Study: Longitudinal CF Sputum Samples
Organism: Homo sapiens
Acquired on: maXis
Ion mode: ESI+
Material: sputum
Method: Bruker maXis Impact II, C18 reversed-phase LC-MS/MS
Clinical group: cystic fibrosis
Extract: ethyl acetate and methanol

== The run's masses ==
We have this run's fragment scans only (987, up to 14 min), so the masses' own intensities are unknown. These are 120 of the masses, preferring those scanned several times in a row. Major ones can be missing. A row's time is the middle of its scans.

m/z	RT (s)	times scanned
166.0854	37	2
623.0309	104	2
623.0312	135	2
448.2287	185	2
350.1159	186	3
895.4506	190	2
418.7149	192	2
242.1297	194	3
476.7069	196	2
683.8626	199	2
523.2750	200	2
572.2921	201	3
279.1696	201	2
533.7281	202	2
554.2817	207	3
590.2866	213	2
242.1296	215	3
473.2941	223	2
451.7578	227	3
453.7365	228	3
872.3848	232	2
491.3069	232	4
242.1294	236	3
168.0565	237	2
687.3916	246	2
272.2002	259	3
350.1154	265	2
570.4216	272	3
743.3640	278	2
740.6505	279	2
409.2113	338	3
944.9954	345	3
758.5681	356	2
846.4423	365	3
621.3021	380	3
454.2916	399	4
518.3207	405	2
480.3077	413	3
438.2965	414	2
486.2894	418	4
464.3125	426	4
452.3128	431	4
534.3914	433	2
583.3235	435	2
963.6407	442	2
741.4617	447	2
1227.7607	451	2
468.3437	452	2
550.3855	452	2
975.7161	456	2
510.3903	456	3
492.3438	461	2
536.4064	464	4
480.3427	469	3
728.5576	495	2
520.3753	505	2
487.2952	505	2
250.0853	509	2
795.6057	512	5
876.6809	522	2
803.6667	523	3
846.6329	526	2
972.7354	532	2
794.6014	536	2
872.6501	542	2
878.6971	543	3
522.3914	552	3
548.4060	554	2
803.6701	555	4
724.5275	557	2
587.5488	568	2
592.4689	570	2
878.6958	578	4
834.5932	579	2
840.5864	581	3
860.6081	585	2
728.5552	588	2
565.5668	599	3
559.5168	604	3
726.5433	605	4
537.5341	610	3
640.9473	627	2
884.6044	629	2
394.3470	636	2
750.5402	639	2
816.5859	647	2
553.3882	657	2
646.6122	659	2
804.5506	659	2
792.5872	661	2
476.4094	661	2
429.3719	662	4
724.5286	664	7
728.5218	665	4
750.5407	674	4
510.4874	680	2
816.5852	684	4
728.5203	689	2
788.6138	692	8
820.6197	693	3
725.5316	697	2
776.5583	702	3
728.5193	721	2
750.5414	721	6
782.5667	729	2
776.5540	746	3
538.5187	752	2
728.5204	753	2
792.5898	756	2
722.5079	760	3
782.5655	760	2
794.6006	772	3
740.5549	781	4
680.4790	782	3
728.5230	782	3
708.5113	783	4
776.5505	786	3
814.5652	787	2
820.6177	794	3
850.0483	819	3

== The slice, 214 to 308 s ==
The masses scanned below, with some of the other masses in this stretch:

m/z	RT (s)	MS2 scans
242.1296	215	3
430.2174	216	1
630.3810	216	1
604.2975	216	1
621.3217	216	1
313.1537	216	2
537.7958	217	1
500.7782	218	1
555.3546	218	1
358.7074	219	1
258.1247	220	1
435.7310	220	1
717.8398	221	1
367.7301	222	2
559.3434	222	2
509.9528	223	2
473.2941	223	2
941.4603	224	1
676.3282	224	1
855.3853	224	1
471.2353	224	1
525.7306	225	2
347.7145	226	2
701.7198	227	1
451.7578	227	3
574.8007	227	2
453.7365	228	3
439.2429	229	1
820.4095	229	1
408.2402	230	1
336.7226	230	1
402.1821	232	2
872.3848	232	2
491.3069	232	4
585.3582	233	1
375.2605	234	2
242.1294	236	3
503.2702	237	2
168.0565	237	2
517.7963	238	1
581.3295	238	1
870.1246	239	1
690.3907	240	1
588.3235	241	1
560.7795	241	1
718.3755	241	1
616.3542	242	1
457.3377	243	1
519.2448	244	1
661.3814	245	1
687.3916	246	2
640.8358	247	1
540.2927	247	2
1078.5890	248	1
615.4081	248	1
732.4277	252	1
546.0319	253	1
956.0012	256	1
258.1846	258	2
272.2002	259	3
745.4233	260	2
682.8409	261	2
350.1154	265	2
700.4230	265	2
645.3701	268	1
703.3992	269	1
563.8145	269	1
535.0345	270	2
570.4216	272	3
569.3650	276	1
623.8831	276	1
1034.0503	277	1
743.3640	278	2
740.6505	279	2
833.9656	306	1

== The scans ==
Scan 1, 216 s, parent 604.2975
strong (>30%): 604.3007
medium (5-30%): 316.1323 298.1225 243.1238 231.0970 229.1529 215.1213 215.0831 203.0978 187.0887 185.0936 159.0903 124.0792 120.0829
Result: By mass alone: 159.0903 C10H11N2+. Often a marker: 159.0903 (tryptophan immonium); isomers are possible.

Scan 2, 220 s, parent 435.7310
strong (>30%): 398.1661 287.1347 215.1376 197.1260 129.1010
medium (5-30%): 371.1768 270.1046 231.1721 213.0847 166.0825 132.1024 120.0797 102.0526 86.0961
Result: By mass alone: 120.0797 C8H10N+, 86.0961 C5H12N+. Often a marker: 120.0797 (phenylalanine immonium), 86.0961 (leucine or isoleucine immonium); isomers are possible.

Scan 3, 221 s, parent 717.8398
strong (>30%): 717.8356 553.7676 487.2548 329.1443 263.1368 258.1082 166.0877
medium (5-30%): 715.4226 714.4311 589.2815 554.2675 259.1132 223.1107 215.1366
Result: Not annotated.

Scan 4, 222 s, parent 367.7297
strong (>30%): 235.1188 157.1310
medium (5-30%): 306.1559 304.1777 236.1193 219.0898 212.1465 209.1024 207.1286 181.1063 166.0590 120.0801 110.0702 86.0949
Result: By mass alone: 120.0801 C8H10N+, 110.0702 C5H8N3+. Often a marker: 110.0702 (histidine immonium); isomers are possible.

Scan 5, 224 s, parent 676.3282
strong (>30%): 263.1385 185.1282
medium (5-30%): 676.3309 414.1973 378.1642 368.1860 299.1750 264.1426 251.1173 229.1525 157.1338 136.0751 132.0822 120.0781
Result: Likely formula C31H45N7O10 ([M+H]+, ion C31H46N7O10+). Estimated probability 0.88. Class: Peptidomimetics. A better scan would help confirm this.
Peak assignments: m/z 136.0751 C8H10NO+; m/z 185.1282 C9H17N2O2+; m/z 229.1525 C11H21N2O3+; m/z 251.1173 C16H15N2O+; m/z 263.1385 C14H19N2O3+; m/z 299.1750 C18H23N2O2+; m/z 676.3309 C31H46N7O10+ (precursor)

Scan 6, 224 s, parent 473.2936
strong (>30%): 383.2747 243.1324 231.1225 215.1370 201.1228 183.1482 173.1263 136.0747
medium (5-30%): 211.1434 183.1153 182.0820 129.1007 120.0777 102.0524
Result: Likely formula C22H40N4O7 ([M+H]+, ion C22H41N4O7+). A better scan would help confirm this. Estimated probability 0.70.
Peak assignments: m/z 129.1007 C6H13N2O+; m/z 136.0747 C8H10NO+; m/z 182.0820 C12H10N2+•; m/z 183.1153 C14H15+; m/z 183.1482 C10H19N2O+; m/z 201.1228 C9H17N2O3+; m/z 211.1434 C11H19N2O2+; m/z 215.1370 C10H19N2O3+; m/z 243.1324 C11H19N2O4+

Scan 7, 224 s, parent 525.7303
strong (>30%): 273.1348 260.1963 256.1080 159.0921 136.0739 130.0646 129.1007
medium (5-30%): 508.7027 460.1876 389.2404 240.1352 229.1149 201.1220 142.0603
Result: Precursor loses NH3 to 508.7027. By mass alone: 142.0603 C5H8N3O2+, 130.0646 C9H8N+. Often a marker: 130.0646 (indole methylene); isomers are possible.

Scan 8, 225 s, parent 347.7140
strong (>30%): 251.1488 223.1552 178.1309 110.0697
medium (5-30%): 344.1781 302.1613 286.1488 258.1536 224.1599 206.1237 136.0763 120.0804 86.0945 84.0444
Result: By mass alone: 120.0804 C8H10N+, 84.0444 C4H6NO+. Often a marker: 120.0804 (phenylalanine immonium); isomers are possible.

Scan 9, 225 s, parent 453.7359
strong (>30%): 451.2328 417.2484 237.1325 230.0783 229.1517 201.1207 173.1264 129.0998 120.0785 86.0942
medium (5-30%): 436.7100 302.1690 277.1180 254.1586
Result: No confident match or formula.

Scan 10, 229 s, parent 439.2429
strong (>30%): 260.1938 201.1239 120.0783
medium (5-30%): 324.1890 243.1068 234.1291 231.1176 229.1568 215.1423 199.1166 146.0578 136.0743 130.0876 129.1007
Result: Best ion formula, uncertain: C22H35N2O7+. A better scan would help confirm this.

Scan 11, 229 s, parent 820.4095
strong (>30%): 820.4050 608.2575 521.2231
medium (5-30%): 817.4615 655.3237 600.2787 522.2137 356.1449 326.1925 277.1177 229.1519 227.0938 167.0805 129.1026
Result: By mass alone: 167.0805 C8H11N2O2+.

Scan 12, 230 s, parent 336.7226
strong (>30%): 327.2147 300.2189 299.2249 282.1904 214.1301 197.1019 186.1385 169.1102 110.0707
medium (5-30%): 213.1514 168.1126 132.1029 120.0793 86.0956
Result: By mass alone: 120.0793 C8H10N+, 110.0707 C5H8N3+, 86.0956 C5H12N+. Often a marker: 120.0793 (phenylalanine immonium), 110.0707 (histidine immonium), 86.0956 (leucine or isoleucine immonium); isomers are possible.

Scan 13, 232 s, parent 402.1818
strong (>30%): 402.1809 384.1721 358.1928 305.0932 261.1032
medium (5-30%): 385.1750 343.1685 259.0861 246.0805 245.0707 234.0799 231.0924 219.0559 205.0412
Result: [M+H]+ of C21H24FN3O4; best candidate, uncertain: moxifloxacin, COc1c(N2CC3CCCNC3C2)c(F)cc2c(=O)c(C(=O)O)cn(C3CC3)c12.

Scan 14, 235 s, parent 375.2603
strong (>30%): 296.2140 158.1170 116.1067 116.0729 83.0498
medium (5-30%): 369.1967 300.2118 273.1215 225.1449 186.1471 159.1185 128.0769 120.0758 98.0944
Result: By mass alone: 158.1170 C8H16NO2+, 116.1067 C6H14NO+.

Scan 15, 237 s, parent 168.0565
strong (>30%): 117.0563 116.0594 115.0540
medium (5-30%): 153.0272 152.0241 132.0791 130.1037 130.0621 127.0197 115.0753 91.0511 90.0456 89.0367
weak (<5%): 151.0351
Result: Likely formula C9H10ClN ([M+H]+, ion C9H11ClN+). Some main peaks are unassigned, so the spectrum may be mixed.

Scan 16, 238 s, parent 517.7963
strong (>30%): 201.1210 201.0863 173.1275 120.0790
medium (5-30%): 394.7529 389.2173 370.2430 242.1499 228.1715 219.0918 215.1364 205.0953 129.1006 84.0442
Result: By mass alone: 173.1275 C8H17N2O2+, 84.0442 C4H6NO+.

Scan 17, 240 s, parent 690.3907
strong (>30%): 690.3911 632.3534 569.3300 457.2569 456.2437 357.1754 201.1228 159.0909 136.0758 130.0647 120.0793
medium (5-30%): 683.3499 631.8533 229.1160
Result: By mass alone: 159.0909 C10H11N2+, 130.0647 C9H8N+, 120.0793 C8H10N+. Often a marker: 159.0909 (tryptophan immonium), 130.0647 (indole methylene), 120.0793 (phenylalanine immonium); isomers are possible.

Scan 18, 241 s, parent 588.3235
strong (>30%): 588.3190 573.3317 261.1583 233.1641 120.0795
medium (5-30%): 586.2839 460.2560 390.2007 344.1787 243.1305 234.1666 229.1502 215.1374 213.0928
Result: By mass alone: 120.0795 C8H10N+. Often a marker: 120.0795 (phenylalanine immonium); isomers are possible.

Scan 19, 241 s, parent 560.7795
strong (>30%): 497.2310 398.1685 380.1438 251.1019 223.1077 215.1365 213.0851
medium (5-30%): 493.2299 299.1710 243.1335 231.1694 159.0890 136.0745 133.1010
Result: By mass alone: 133.1010 C10H13+.

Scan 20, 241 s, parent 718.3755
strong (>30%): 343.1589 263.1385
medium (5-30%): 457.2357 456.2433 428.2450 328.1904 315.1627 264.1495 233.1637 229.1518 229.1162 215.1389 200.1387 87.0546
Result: Likely formula C34H51N7O10 ([M+H]+, ion C34H52N7O10+). A better scan would help confirm this. Estimated probability 0.82.
Peak assignments: m/z 87.0546 C3H7N2O+; m/z 200.1387 C9H18N3O2+; m/z 229.1162 C10H17N2O4+; m/z 233.1637 C14H21N2O+; m/z 263.1385 C14H19N2O3+; m/z 264.1495 C19H20O+•; m/z 315.1627 C12H27O9+; m/z 456.2433 C20H34N5O7+

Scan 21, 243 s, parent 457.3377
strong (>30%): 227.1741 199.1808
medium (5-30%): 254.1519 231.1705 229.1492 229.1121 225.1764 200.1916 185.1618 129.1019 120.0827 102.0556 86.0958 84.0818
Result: Best ion formula, uncertain: C23H45N4O5+.

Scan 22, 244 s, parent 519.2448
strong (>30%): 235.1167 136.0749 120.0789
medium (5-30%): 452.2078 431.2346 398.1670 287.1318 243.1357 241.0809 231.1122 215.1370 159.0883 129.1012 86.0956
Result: Best ion formula, uncertain: C25H35N4O8+. A better scan would help confirm this. Estimated probability 0.76.
Peak assignments: m/z 86.0956 C5H12N+; m/z 129.1012 C6H13N2O+; m/z 136.0749 C8H10NO+; m/z 215.1370 C10H19N2O3+; m/z 231.1122 C13H15N2O2+; m/z 241.0809 C10H13N2O5+; m/z 243.1357 C16H19O2+; m/z 398.1670 C21H24N3O5+
Chance of each structure for C25H36N4O9 [M+H-H2O]+: CCC(C)C(NC(=O)C(CCC(=O)O)NC(=O)C(CCC(=O)O)NC(=O)C(N)Cc1ccccc1)C(=O)O 0.11; not listed 0.89

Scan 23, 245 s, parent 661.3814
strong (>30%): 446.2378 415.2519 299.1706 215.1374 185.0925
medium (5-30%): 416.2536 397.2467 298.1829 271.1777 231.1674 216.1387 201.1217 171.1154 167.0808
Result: By mass alone: 171.1154 C13H15+, 167.0808 C8H11N2O2+.

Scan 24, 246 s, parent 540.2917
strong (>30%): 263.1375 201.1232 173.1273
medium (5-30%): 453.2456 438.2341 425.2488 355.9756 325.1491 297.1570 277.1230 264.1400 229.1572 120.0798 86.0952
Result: By mass alone: 120.0798 C8H10N+, 86.0952 C5H12N+. Often a marker: 120.0798 (phenylalanine immonium); isomers are possible.

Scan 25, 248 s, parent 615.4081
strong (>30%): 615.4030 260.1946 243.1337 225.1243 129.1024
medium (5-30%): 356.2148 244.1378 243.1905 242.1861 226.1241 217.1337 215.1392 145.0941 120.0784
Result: Best ion formula, uncertain: C29H55N6O8+. A better scan would help confirm this. Estimated probability 0.71.
Peak assignments: m/z 129.1024 C6H13N2O+; m/z 225.1243 C14H15N3+•; m/z 243.1905 C10H23N6O+; m/z 260.1946 C12H26N3O3+; m/z 615.4030 C29H55N6O8+ (precursor)

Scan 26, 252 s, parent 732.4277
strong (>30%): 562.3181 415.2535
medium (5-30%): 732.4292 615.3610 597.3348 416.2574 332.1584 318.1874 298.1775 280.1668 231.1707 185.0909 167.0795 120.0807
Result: Likely formula C36H57N7O9 ([M+H]+, ion C36H58N7O9+). Estimated probability 0.89.
Peak assignments: m/z 120.0807 C8H10N+; m/z 167.0795 C6H9N5O+•; m/z 185.0909 C8H13N2O3+; m/z 231.1707 C14H21N3+•; m/z 298.1775 C19H24NO2+; m/z 318.1874 C11H24N7O4+; m/z 415.2535 C19H35N4O6+; m/z 597.3348 C31H45N6O6+; m/z 732.4292 C36H58N7O9+ (precursor)

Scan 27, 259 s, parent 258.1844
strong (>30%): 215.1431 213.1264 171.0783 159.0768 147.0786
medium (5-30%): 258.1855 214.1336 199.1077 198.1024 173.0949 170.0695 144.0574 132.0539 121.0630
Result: Composition C17H24NO+; not identified further. A better scan would help confirm this. Estimated probability 0.90.
Peak assignments: m/z 147.0786 C10H11O+; m/z 173.0949 C12H13O+ (C5H11N lost); m/z 198.1024 C14H14O+•; m/z 213.1264 C15H17O+ (C2H7N lost); m/z 214.1336 C15H18O+•; m/z 258.1855 C17H24NO+ (precursor)

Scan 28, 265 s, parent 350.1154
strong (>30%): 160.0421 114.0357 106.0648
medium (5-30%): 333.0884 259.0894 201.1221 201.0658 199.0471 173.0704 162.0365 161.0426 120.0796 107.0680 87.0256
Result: [M+H]+ of C16H19N3O4S; a weak lead is Ampicillin, CC1(C)SC2C(NC(=O)C(N)c3ccccc3)C(=O)N2C1C(=O)O or something close to it. Estimated probability 0.56.
Peak assignments: m/z 87.0256 C4H7S+; m/z 106.0648 C7H8N+; m/z 114.0357 C5H8NS+; m/z 120.0796 C8H10N+; m/z 160.0421 C6H10NO2S+; m/z 162.0365 C9H8NS+; m/z 173.0704 C10H9N2O+; m/z 259.0894 C14H15N2OS+ (C2H5NO3 lost); m/z 333.0884 C16H17N2O4S+ (NH3 lost)

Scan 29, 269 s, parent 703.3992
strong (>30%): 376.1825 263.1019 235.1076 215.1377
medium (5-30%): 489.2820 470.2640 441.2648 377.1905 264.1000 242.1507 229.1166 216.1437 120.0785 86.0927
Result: Likely formula C35H54N6O9 ([M+H]+, ion C35H55N6O9+). A better scan would help confirm this. Estimated probability 0.83.
Peak assignments: m/z 215.1377 C10H19N2O3+; m/z 229.1166 C10H17N2O4+; m/z 264.1000 C17H14NO2+; m/z 441.2648 C16H37N6O8+; m/z 489.2820 C28H41O7+

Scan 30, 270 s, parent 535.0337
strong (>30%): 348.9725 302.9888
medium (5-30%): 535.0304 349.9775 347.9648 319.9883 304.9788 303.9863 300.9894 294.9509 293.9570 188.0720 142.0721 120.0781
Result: Unknown.

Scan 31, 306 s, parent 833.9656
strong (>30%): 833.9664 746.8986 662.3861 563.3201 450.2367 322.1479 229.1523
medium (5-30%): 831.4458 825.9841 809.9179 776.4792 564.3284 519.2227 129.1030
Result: Unassigned.

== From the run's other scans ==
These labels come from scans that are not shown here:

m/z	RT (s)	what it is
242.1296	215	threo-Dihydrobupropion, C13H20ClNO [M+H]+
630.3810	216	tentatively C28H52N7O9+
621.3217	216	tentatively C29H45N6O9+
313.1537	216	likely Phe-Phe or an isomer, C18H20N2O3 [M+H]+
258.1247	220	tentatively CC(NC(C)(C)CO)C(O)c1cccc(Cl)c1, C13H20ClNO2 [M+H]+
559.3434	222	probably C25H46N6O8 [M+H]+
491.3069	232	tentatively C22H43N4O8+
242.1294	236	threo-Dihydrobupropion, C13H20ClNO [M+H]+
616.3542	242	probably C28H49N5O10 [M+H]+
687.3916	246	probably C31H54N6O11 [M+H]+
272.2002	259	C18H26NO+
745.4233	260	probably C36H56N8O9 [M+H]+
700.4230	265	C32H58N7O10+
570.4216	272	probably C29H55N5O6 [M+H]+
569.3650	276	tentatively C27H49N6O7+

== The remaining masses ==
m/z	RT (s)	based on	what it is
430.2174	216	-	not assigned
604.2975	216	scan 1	not assigned
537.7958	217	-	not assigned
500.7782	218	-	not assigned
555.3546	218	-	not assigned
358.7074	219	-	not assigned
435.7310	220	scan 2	not assigned
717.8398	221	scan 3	not assigned
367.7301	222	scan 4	not assigned
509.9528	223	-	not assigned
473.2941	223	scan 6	probably C22H40N4O7 [M+H]+
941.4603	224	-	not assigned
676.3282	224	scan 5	probably C31H45N7O10 [M+H]+
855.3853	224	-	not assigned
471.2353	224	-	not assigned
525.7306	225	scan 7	not assigned
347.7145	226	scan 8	not assigned
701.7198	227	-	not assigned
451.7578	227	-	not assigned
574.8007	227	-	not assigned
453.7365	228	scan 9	not assigned
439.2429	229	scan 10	tentatively C22H35N2O7+
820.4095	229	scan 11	not assigned
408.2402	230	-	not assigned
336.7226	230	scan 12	not assigned
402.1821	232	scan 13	tentatively moxifloxacin, C21H24FN3O4 [M+H]+
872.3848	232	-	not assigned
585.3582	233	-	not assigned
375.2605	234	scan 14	not assigned
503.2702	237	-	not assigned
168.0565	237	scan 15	probably C9H10ClN [M+H]+ (the spectrum may be mixed)
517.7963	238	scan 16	not assigned
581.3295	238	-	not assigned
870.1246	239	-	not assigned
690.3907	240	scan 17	not assigned
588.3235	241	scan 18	not assigned
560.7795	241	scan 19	not assigned
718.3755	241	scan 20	probably C34H51N7O10 [M+H]+
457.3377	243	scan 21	tentatively C23H45N4O5+
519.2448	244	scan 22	tentatively C25H35N4O8+
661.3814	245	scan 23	not assigned
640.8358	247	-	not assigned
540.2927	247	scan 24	not assigned
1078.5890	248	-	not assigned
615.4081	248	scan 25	tentatively C29H55N6O8+
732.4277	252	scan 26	probably C36H57N7O9 [M+H]+
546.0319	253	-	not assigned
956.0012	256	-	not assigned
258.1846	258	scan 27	probably C17H24NO+
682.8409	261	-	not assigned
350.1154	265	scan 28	tentatively Ampicillin or an isomer, C16H19N3O4S [M+H]+
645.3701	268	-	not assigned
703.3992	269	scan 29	probably C35H54N6O9 [M+H]+
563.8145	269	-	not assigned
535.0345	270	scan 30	not assigned
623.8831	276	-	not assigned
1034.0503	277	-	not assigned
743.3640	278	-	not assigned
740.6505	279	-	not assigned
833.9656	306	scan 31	not assigned